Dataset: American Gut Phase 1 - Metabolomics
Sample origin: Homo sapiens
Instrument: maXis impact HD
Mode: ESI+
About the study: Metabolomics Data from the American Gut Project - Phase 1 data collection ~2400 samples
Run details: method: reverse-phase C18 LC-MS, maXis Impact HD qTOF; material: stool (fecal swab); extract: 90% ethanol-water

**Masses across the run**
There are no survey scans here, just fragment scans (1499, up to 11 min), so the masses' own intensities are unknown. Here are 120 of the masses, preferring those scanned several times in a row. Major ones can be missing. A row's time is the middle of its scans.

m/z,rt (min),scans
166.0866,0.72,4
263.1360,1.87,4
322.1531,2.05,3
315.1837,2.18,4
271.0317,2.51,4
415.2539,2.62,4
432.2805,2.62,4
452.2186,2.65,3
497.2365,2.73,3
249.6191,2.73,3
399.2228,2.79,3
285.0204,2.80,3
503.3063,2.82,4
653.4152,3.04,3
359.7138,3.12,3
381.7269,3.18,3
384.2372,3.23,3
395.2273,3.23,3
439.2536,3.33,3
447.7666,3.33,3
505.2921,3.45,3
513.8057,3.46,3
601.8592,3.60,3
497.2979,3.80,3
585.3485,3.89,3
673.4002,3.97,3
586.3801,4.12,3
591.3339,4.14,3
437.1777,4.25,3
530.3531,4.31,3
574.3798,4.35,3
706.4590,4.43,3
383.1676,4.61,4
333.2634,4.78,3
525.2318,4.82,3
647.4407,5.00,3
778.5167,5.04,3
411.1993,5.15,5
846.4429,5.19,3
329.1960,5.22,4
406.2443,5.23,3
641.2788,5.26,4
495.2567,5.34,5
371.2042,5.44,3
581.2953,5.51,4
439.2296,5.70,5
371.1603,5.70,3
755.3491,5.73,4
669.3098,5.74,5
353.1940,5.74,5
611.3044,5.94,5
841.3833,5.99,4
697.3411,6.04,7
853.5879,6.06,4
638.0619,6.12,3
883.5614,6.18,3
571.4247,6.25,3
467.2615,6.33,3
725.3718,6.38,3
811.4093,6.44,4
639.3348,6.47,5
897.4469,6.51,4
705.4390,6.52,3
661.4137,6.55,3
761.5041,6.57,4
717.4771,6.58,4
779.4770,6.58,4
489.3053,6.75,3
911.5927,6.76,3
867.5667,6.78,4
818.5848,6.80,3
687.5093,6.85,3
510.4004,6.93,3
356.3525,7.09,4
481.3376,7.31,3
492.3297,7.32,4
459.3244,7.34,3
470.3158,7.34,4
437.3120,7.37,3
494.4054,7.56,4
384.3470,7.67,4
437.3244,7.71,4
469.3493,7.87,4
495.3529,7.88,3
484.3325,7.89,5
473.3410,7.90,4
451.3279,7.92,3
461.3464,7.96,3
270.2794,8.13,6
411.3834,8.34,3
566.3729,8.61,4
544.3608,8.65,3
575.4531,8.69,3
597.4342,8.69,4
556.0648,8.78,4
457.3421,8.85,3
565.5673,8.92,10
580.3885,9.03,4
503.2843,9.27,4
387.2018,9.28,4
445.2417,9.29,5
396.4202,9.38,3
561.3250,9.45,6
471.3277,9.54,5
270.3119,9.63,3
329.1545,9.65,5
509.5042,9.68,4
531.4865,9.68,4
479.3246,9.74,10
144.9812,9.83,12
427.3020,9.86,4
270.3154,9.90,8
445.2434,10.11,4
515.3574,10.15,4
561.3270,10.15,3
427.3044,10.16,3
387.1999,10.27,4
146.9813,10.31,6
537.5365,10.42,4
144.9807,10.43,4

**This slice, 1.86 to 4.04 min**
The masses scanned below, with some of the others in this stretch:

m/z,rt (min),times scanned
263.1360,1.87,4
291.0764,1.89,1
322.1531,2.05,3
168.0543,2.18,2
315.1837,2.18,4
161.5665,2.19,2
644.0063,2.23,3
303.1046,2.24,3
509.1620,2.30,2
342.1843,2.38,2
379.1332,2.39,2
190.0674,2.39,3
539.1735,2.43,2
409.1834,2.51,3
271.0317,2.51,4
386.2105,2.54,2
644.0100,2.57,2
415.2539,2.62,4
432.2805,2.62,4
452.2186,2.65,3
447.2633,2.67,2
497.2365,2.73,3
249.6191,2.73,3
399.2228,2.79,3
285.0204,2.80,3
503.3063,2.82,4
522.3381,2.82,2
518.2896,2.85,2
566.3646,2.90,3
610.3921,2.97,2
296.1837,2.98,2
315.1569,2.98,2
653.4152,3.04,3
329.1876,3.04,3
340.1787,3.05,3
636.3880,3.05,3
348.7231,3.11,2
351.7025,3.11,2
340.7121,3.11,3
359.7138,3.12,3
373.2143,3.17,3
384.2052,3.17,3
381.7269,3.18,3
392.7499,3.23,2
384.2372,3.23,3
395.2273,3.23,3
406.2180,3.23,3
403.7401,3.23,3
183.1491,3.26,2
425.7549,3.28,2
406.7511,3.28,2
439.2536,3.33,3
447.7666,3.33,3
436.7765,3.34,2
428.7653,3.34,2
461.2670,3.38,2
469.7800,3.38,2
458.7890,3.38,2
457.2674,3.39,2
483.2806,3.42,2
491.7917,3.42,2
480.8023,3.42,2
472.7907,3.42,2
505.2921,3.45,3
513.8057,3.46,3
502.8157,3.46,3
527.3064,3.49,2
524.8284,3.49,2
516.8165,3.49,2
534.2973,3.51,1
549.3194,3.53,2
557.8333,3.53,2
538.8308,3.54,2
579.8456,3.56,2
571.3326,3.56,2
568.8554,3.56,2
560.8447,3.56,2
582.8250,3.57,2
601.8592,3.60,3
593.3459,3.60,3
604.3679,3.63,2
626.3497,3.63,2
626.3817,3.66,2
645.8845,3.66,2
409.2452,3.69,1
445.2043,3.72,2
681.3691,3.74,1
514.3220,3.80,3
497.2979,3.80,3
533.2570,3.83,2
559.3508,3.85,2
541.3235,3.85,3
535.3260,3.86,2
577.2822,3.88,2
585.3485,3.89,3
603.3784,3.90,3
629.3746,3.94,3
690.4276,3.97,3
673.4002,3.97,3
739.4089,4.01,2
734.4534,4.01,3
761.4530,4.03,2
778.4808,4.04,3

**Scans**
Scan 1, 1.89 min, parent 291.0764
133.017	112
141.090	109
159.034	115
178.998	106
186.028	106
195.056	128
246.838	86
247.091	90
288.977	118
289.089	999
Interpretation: Mass differences fit C5H8O4 to 159.034. Formula: undetermined. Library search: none.

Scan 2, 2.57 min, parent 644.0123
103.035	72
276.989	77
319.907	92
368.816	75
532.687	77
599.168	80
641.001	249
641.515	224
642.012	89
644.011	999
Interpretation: Mass differences fit C12H20O10 to 319.907. Formula: undetermined. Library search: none.

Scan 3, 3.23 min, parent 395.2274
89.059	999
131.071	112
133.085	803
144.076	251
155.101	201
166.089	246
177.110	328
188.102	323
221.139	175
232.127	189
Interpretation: Tentative composition C18H35O9+. Another ion of the same compound would help confirm this.
Fragment ions: 89.059 C4H9O2+; 133.085 C6H13O3+; 221.139 C10H21O5+ (loss of C8H14O4)

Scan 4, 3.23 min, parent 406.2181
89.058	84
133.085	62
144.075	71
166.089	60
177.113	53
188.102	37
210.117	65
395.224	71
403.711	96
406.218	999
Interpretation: Likely magnesium adduct ion: MgC16H35N4O4Cl+.

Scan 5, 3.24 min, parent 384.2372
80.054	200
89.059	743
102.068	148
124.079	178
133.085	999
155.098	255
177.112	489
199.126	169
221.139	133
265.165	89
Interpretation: Tentative composition C20H34NO6+. Another ion of the same compound would help confirm this.
Fragment ions: 89.059 C4H9O2+; 133.085 C6H13O3+; 177.112 C8H17O4+; 221.139 C13H19NO2+•; 265.165 C12H25O6+ (loss of C8H9N)

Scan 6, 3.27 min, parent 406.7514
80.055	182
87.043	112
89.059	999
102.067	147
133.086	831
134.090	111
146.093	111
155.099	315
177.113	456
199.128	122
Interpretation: By mass alone: 89.059 C4H9O2+, 87.043 C4H7O2+. Often a marker: 89.059 (polyethylene glycol unit); isomers are possible. Formula: undetermined. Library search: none.

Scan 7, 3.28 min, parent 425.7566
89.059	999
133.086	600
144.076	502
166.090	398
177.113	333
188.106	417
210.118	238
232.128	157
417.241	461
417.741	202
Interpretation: By mass alone: 133.086 C6H13O3+, 89.059 C4H9O2+. Often a marker: 133.086 (polyethylene glycol unit), 89.059 (polyethylene glycol unit); isomers are possible. Formula: undetermined. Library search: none.

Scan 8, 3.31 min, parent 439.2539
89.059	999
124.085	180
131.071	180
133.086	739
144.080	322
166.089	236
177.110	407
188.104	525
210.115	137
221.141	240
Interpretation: Tentative composition C20H39O10+. Another ion of the same compound would help confirm this.
Fragment ions: 89.059 C4H9O2+; 133.086 C6H13O3+

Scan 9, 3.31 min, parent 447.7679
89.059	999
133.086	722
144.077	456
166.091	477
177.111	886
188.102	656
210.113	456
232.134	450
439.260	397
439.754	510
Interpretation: By mass alone: 89.059 C4H9O2+. Often a marker: 89.059 (polyethylene glycol unit); isomers are possible. Formula: undetermined. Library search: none.

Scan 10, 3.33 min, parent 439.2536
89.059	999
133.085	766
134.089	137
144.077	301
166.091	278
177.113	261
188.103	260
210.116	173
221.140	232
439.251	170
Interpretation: By mass alone: 89.059 C4H9O2+. Often a marker: 89.059 (polyethylene glycol unit); isomers are possible. Formula: undetermined. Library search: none.

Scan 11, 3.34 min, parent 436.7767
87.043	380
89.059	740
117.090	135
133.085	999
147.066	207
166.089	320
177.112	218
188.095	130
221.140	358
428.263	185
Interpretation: By mass alone: 89.059 C4H9O2+, 87.043 C4H7O2+. Often a marker: 89.059 (polyethylene glycol unit); isomers are possible. Formula: undetermined. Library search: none.

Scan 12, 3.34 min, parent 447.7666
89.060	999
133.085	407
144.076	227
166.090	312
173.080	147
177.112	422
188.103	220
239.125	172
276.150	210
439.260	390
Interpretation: By mass alone: 144.076 C5H10N3O2+, 89.060 C4H9O2+. Often a marker: 89.060 (polyethylene glycol unit); isomers are possible. Formula: undetermined. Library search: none.

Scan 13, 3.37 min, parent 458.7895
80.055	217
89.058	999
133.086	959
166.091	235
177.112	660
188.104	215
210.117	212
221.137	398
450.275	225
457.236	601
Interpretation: Formula: undetermined. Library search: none.

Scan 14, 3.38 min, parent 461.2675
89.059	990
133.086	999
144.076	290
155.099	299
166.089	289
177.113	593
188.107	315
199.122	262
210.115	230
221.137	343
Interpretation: By mass alone: 133.086 C6H13O3+, 89.059 C4H9O2+. Often a marker: 133.086 (polyethylene glycol unit), 89.059 (polyethylene glycol unit); isomers are possible. Formula: undetermined. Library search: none.

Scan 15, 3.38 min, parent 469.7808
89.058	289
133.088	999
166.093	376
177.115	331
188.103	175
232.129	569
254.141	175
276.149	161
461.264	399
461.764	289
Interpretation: Formula: undetermined. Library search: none.

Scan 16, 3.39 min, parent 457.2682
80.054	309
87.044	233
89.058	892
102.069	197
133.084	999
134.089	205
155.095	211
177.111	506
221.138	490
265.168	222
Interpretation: By mass alone: 87.044 C4H7O2+. Formula: undetermined. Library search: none.

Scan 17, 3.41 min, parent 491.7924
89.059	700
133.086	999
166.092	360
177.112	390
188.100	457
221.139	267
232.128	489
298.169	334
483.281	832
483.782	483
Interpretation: By mass alone: 133.086 C6H13O3+, 89.059 C4H9O2+. Often a marker: 133.086 (polyethylene glycol unit), 89.059 (polyethylene glycol unit); isomers are possible. Formula: undetermined. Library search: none.

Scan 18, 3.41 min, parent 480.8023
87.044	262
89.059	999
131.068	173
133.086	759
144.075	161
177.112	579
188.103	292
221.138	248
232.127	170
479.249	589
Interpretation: By mass alone: 133.086 C6H13O3+, 89.059 C4H9O2+, 87.044 C4H7O2+. Often a marker: 133.086 (polyethylene glycol unit), 89.059 (polyethylene glycol unit); isomers are possible. Formula: undetermined. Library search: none.

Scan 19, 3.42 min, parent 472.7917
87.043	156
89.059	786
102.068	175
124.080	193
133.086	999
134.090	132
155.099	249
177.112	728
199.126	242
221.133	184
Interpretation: By mass alone: 89.059 C4H9O2+. Often a marker: 89.059 (polyethylene glycol unit); isomers are possible. Formula: undetermined. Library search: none.

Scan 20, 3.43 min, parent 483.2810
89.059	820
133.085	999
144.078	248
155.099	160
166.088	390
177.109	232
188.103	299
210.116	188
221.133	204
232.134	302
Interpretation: By mass alone: 89.059 C4H9O2+. Often a marker: 89.059 (polyethylene glycol unit); isomers are possible. Formula: undetermined. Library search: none.

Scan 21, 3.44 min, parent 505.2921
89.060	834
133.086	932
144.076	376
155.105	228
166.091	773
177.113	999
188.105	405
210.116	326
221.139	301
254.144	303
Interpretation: By mass alone: 144.076 C5H10N3O2+, 89.060 C4H9O2+. Often a marker: 89.060 (polyethylene glycol unit); isomers are possible. Formula: undetermined. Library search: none.

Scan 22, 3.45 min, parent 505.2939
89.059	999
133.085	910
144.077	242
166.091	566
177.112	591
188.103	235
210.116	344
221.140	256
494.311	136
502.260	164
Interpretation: By mass alone: 89.059 C4H9O2+. Often a marker: 89.059 (polyethylene glycol unit); isomers are possible. Formula: undetermined. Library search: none.

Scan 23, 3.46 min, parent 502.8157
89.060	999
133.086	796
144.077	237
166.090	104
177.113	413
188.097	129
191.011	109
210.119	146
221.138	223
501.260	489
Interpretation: By mass alone: 89.060 C4H9O2+. Often a marker: 89.060 (polyethylene glycol unit); isomers are possible. Formula: undetermined. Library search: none.

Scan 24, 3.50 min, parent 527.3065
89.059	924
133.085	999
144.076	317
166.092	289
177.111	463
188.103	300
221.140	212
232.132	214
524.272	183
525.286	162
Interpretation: Tentative composition C24H47O12+. A better scan would help confirm this.

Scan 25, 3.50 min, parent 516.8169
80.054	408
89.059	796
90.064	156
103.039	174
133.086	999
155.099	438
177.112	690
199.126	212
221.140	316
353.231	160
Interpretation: By mass alone: 133.086 C6H13O3+, 103.039 C4H7O3+, 89.059 C4H9O2+. Often a marker: 133.086 (polyethylene glycol unit), 89.059 (polyethylene glycol unit); isomers are possible. Formula: undetermined. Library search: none.

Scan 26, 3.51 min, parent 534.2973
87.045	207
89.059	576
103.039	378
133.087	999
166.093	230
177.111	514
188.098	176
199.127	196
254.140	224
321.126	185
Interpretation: By mass alone: 103.039 C4H7O3+, 89.059 C4H9O2+. Often a marker: 89.059 (polyethylene glycol unit); isomers are possible. Formula: undetermined. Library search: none.

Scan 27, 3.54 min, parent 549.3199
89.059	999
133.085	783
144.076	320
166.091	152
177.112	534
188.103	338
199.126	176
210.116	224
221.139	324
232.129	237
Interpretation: By mass alone: 144.076 C5H10N3O2+, 89.059 C4H9O2+. Often a marker: 89.059 (polyethylene glycol unit); isomers are possible. Formula: undetermined. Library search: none.

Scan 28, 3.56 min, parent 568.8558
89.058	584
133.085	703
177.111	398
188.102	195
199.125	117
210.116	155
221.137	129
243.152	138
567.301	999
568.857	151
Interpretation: Formula: undetermined. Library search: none.

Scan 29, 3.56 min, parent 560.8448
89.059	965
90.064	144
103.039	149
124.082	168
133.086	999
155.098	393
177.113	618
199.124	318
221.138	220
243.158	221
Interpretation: By mass alone: 133.086 C6H13O3+, 103.039 C4H7O3+, 89.059 C4H9O2+. Often a marker: 133.086 (polyethylene glycol unit), 89.059 (polyethylene glycol unit); isomers are possible. Formula: undetermined. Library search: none.

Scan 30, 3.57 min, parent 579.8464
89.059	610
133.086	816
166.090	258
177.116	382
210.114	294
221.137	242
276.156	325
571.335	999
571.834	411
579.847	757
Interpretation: By mass alone: 133.086 C6H13O3+, 89.059 C4H9O2+. Often a marker: 133.086 (polyethylene glycol unit), 89.059 (polyethylene glycol unit); isomers are possible. Formula: undetermined. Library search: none.

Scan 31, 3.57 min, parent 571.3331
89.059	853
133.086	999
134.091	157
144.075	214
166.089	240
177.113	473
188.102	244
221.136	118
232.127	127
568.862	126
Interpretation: Tentative composition C26H51O13+. Another ion of the same compound would help confirm this.

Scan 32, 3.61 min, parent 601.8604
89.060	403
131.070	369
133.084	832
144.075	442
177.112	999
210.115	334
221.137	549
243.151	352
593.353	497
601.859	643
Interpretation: By mass alone: 131.070 C6H11O3+, 89.060 C4H9O2+. Often a marker: 89.060 (polyethylene glycol unit); isomers are possible. Formula: undetermined. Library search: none.

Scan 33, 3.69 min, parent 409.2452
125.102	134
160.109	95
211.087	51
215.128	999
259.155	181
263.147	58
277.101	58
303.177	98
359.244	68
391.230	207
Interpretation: Tentative composition C19H37O9+. A better scan would help confirm this.
Fragment ions: 215.128 C11H19O4+ (loss of C8H18O5); 259.155 C13H23O5+ (loss of C6H14O4); 263.147 C12H23O6+ (loss of C7H14O3); 391.230 C19H35O8+ (loss of H2O)
Possible structures for C19H36O9 [M+H]+ (probability): O=C(O)CCCCCCCC(=O)OCCOCCOCCOCCOCCO (in silico), p=0.13; not listed, p=0.87

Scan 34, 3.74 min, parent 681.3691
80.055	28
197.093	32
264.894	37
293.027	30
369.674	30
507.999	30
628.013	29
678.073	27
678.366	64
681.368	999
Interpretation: Formula: undetermined. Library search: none.

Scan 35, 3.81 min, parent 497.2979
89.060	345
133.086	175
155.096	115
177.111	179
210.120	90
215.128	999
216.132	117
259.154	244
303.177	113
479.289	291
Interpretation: C23H45O11+; most likely C23H44O11 as [M+H]+. No structure assigned. A better scan would help confirm this.
Fragment ions: 89.060 C4H9O2+; 133.086 C6H13O3+; 177.111 C8H17O4+; 215.128 C11H19O4+; 259.154 C13H23O5+
Possible structures for C23H44O11 [M+H]+ (probability): O=C(O)CCCCCCCC(=O)OCCOCCOCCOCCOCCOCCOCCO (in silico), p=0.11; not listed, p=0.89

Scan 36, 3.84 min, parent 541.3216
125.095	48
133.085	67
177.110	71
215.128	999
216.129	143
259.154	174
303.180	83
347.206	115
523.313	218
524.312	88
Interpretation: C25H49O12+; most likely C25H48O12 as [M+H]+. No structure assigned.
Fragment ions: 125.095 C8H13O+; 133.085 C6H13O3+; 215.128 C11H19O4+; 259.154 C13H23O5+; 303.180 C15H27O6+; 347.206 C17H31O7+ (loss of C8H18O5); 523.313 C25H47O11+ (loss of H2O)
Possible structures for C25H48O12 [M+H]+ (probability): O=C(O)CCCCCCCC(=O)OCCOCCOCCOCCOCCOCCOCCOCCO (in silico), p=0.19; not listed, p=0.81

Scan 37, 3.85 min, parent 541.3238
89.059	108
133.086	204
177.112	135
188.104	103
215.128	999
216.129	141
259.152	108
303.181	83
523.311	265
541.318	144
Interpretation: Tentative composition C25H49O12+.
Fragment ions: 89.059 C4H9O2+; 133.086 C6H13O3+; 177.112 C8H17O4+; 215.128 C11H19O4+; 259.152 C13H23O5+; 303.181 C15H27O6+; 523.311 C25H47O11+ (loss of H2O); 541.318 precursor
Possible structures for C25H48O12 [M+H]+ (probability): O=C(O)CCCCCCCC(=O)OCCOCCOCCOCCOCCOCCOCCOCCO (in silico), p=0.17; not listed, p=0.83

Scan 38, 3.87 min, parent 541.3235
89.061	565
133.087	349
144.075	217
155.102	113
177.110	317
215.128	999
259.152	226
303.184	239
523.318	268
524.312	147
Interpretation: Ion formula C25H49O12+; adduct and structure open. A better scan would help confirm this.

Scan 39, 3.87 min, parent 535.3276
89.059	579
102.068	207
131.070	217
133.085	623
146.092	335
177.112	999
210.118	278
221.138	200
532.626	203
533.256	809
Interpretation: Tentative composition C30H47O8+. A better scan would help confirm this.

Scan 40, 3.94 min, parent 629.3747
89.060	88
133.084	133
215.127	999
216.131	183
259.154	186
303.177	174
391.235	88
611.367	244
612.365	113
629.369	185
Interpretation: Tentative composition C29H57O14+. A better scan would help confirm this.
Fragment ions: 89.060 C4H9O2+; 215.127 C11H19O4+; 259.154 C13H23O5+; 629.369 precursor
Possible structures for C29H56O14 [M+H]+ (probability): C#CCOCCOCCOCCOCCOCCOCCOCCOCCOCCOCCOCCOCCOCCO, p=0.24; not listed, p=0.76

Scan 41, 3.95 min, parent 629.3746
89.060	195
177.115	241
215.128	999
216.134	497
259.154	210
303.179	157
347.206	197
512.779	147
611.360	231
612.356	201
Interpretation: Tentative composition C29H57O14+.
Fragment ions: 89.060 C4H9O2+; 215.128 C11H19O4+; 259.154 C13H23O5+; 303.179 C15H27O6+; 347.206 C17H31O7+; 611.360 C29H55O13+ (loss of H2O)
Possible structures for C29H56O14 [M+H]+ (probability): C#CCOCCOCCOCCOCCOCCOCCOCCOCCOCCOCCOCCOCCOCCO, p=0.38; not listed, p=0.62

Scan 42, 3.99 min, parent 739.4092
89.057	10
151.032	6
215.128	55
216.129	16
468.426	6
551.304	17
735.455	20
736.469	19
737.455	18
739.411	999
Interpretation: Ion formula C33H64NaO16+; adduct and structure open. Another ion of the same compound would help confirm this.

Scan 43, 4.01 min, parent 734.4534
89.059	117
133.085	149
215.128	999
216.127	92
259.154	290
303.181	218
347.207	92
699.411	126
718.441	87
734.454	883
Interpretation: C33H68NO16+; most likely C33H64O16 as [M+NH4]+. No structure assigned.
Fragment ions: 89.059 C4H9O2+; 133.085 C6H13O3+; 215.128 C11H19O4+; 259.154 C13H23O5+; 303.181 C15H27O6+; 347.207 C17H31O7+; 699.411 C33H63O15+ (loss of H2O + NH3); 734.454 precursor

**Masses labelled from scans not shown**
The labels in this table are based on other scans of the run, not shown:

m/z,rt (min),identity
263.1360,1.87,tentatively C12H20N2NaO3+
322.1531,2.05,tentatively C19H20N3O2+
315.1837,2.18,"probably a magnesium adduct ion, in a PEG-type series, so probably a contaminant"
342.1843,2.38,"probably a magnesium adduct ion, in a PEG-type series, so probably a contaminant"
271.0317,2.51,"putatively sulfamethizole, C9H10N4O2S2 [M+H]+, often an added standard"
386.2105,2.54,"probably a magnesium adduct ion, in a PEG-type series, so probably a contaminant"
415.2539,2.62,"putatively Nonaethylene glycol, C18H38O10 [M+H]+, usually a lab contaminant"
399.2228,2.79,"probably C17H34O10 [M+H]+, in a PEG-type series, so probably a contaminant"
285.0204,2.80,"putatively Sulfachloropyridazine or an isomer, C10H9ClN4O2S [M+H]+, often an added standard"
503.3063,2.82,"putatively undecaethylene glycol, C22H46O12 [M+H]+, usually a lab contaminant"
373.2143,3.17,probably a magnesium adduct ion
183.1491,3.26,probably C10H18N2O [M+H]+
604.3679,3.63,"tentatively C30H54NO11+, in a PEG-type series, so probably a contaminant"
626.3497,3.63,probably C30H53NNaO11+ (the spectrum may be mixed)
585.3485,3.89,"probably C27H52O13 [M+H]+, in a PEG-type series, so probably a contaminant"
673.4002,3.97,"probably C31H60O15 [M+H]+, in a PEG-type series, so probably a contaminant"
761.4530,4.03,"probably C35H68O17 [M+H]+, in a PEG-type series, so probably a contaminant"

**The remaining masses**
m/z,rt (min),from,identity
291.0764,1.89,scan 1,no label
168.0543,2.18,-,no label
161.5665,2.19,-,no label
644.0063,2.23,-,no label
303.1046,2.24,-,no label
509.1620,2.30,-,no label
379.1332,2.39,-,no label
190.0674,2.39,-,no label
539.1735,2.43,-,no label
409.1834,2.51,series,"likely an ethoxylated polymer, in a series 44.026 Da apart in neutral mass"
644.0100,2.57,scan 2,no label
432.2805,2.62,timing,"probably [M+NH4]+ of the molecule that gives 415.2539 (putatively Nonaethylene glycol), usually a lab contaminant"
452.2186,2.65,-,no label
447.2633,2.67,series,"likely an ethoxylated polymer, in a series 44.026 Da apart in neutral mass"
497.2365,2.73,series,"likely an ethoxylated polymer, in a series 44.026 Da apart in neutral mass"
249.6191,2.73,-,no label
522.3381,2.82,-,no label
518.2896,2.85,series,"likely an ethoxylated polymer, in a series 44.026 Da apart in neutral mass"
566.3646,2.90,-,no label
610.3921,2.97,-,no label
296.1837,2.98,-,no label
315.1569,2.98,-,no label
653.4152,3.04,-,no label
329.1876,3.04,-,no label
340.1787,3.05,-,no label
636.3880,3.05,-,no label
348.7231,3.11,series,"likely an ethoxylated polymer, in a series 44.026 Da apart in neutral mass"
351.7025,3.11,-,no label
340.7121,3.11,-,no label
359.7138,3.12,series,"likely an ethoxylated polymer, in a series 44.026 Da apart in neutral mass"
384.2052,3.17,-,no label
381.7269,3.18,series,"likely an ethoxylated polymer, in a series 44.026 Da apart in neutral mass"
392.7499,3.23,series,"likely an ethoxylated polymer, in a series 44.026 Da apart in neutral mass"
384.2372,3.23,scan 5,tentatively C20H34NO6+
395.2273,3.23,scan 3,"tentatively C18H35O9+, in a PEG-type series, so probably a contaminant"
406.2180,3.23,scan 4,probably a magnesium adduct ion
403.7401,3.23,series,"likely an ethoxylated polymer, in a series 44.026 Da apart in neutral mass"
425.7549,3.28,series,"likely an ethoxylated polymer, in a series 44.026 Da apart in neutral mass"
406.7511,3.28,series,"likely an ethoxylated polymer, in a series 44.026 Da apart in neutral mass"
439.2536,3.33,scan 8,"tentatively C20H39O10+, in a PEG-type series, so probably a contaminant"
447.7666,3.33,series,"likely an ethoxylated polymer, in a series 44.026 Da apart in neutral mass"
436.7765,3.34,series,"likely an ethoxylated polymer, in a series 44.026 Da apart in neutral mass"
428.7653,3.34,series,"likely an ethoxylated polymer, in a series 44.026 Da apart in neutral mass"
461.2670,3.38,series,"likely an ethoxylated polymer, in a series 44.026 Da apart in neutral mass"
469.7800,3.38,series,"likely an ethoxylated polymer, in a series 44.026 Da apart in neutral mass"
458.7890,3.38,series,"likely an ethoxylated polymer, in a series 44.026 Da apart in neutral mass"
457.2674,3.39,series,"likely an ethoxylated polymer, in a series 44.026 Da apart in neutral mass"
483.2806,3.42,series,"likely an ethoxylated polymer, in a series 44.026 Da apart in neutral mass"
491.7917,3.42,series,"likely an ethoxylated polymer, in a series 44.026 Da apart in neutral mass"
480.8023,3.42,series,"likely an ethoxylated polymer, in a series 44.026 Da apart in neutral mass"
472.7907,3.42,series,"likely an ethoxylated polymer, in a series 44.026 Da apart in neutral mass"
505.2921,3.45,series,"likely an ethoxylated polymer, in a series 44.026 Da apart in neutral mass"
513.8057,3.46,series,"likely an ethoxylated polymer, in a series 44.026 Da apart in neutral mass"
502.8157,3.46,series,"likely an ethoxylated polymer, in a series 44.026 Da apart in neutral mass"
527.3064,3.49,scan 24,"tentatively C24H47O12+, in a PEG-type series, so probably a contaminant"
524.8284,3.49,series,"likely an ethoxylated polymer, in a series 44.026 Da apart in neutral mass"
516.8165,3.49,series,"likely an ethoxylated polymer, in a series 44.026 Da apart in neutral mass"
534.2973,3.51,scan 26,no label
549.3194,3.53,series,"likely an ethoxylated polymer, in a series 44.026 Da apart in neutral mass"
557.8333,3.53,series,"likely an ethoxylated polymer, in a series 44.026 Da apart in neutral mass"
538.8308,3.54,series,"likely an ethoxylated polymer, in a series 44.026 Da apart in neutral mass"
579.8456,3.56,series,"likely an ethoxylated polymer, in a series 44.026 Da apart in neutral mass"
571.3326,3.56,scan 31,"tentatively C26H51O13+, in a PEG-type series, so probably a contaminant"
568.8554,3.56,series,"likely an ethoxylated polymer, in a series 44.026 Da apart in neutral mass"
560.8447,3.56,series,"likely an ethoxylated polymer, in a series 44.026 Da apart in neutral mass"
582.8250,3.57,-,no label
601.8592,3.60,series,"likely an ethoxylated polymer, in a series 44.026 Da apart in neutral mass"
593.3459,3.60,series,"likely an ethoxylated polymer, in a series 44.026 Da apart in neutral mass"
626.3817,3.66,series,"likely an ethoxylated polymer, in a series 44.026 Da apart in neutral mass"
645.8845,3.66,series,"likely an ethoxylated polymer, in a series 44.026 Da apart in neutral mass"
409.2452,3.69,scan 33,"tentatively C19H37O9+, in a PEG-type series, so probably a contaminant"
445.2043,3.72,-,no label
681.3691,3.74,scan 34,no label
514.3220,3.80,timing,"probably [M+NH4]+ of the molecule that gives 497.2979 (C23H44O11), in a PEG-type series, so probably a contaminant"
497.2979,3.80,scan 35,"probably C23H44O11 [M+H]+, in a PEG-type series, so probably a contaminant"
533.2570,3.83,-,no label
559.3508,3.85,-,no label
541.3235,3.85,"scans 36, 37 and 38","probably C25H48O12 [M+H]+, in a PEG-type series, so probably a contaminant"
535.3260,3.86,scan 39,"tentatively C30H47O8+, in a PEG-type series, so probably a contaminant"
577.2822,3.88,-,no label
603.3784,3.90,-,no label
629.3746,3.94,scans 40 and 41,"tentatively C29H57O14+, in a PEG-type series, so probably a contaminant"
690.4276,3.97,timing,"probably [M+NH4]+ of the molecule that gives 673.4002 (C31H60O15), in a PEG-type series, so probably a contaminant"
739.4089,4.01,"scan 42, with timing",probably [M+Na]+ of the molecule that gives 734.4534 (C33H64O16)
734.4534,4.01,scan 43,probably C33H64O16 [M+NH4]+
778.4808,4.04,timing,"probably [M+NH4]+ of the molecule that gives 761.4530 (C35H68O17), in a PEG-type series, so probably a contaminant"

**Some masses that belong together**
- At 2.62 min, 2 masses probably come from one molecule, putatively Nonaethylene glycol (C18H38O10), usually a lab contaminant: 415.2539 [M+H]+ and 432.2805 [M+NH4]+.
- At 3.80 min, 2 masses probably come from one molecule, C23H44O11, in a PEG-type series, so probably a contaminant: 497.2979 [M+H]+ and 514.3220 [M+NH4]+.
- At 3.97 min, 2 masses probably come from one molecule, C31H60O15, in a PEG-type series, so probably a contaminant: 673.4002 [M+H]+ and 690.4276 [M+NH4]+.
- At 4.01 min, 2 masses probably come from one molecule, C33H64O16: 734.4534 [M+NH4]+ and 739.4089 [M+Na]+.
- At 4.03 min, 2 masses probably come from one molecule, C35H68O17, in a PEG-type series, so probably a contaminant: 761.4530 [M+H]+ and 778.4808 [M+NH4]+.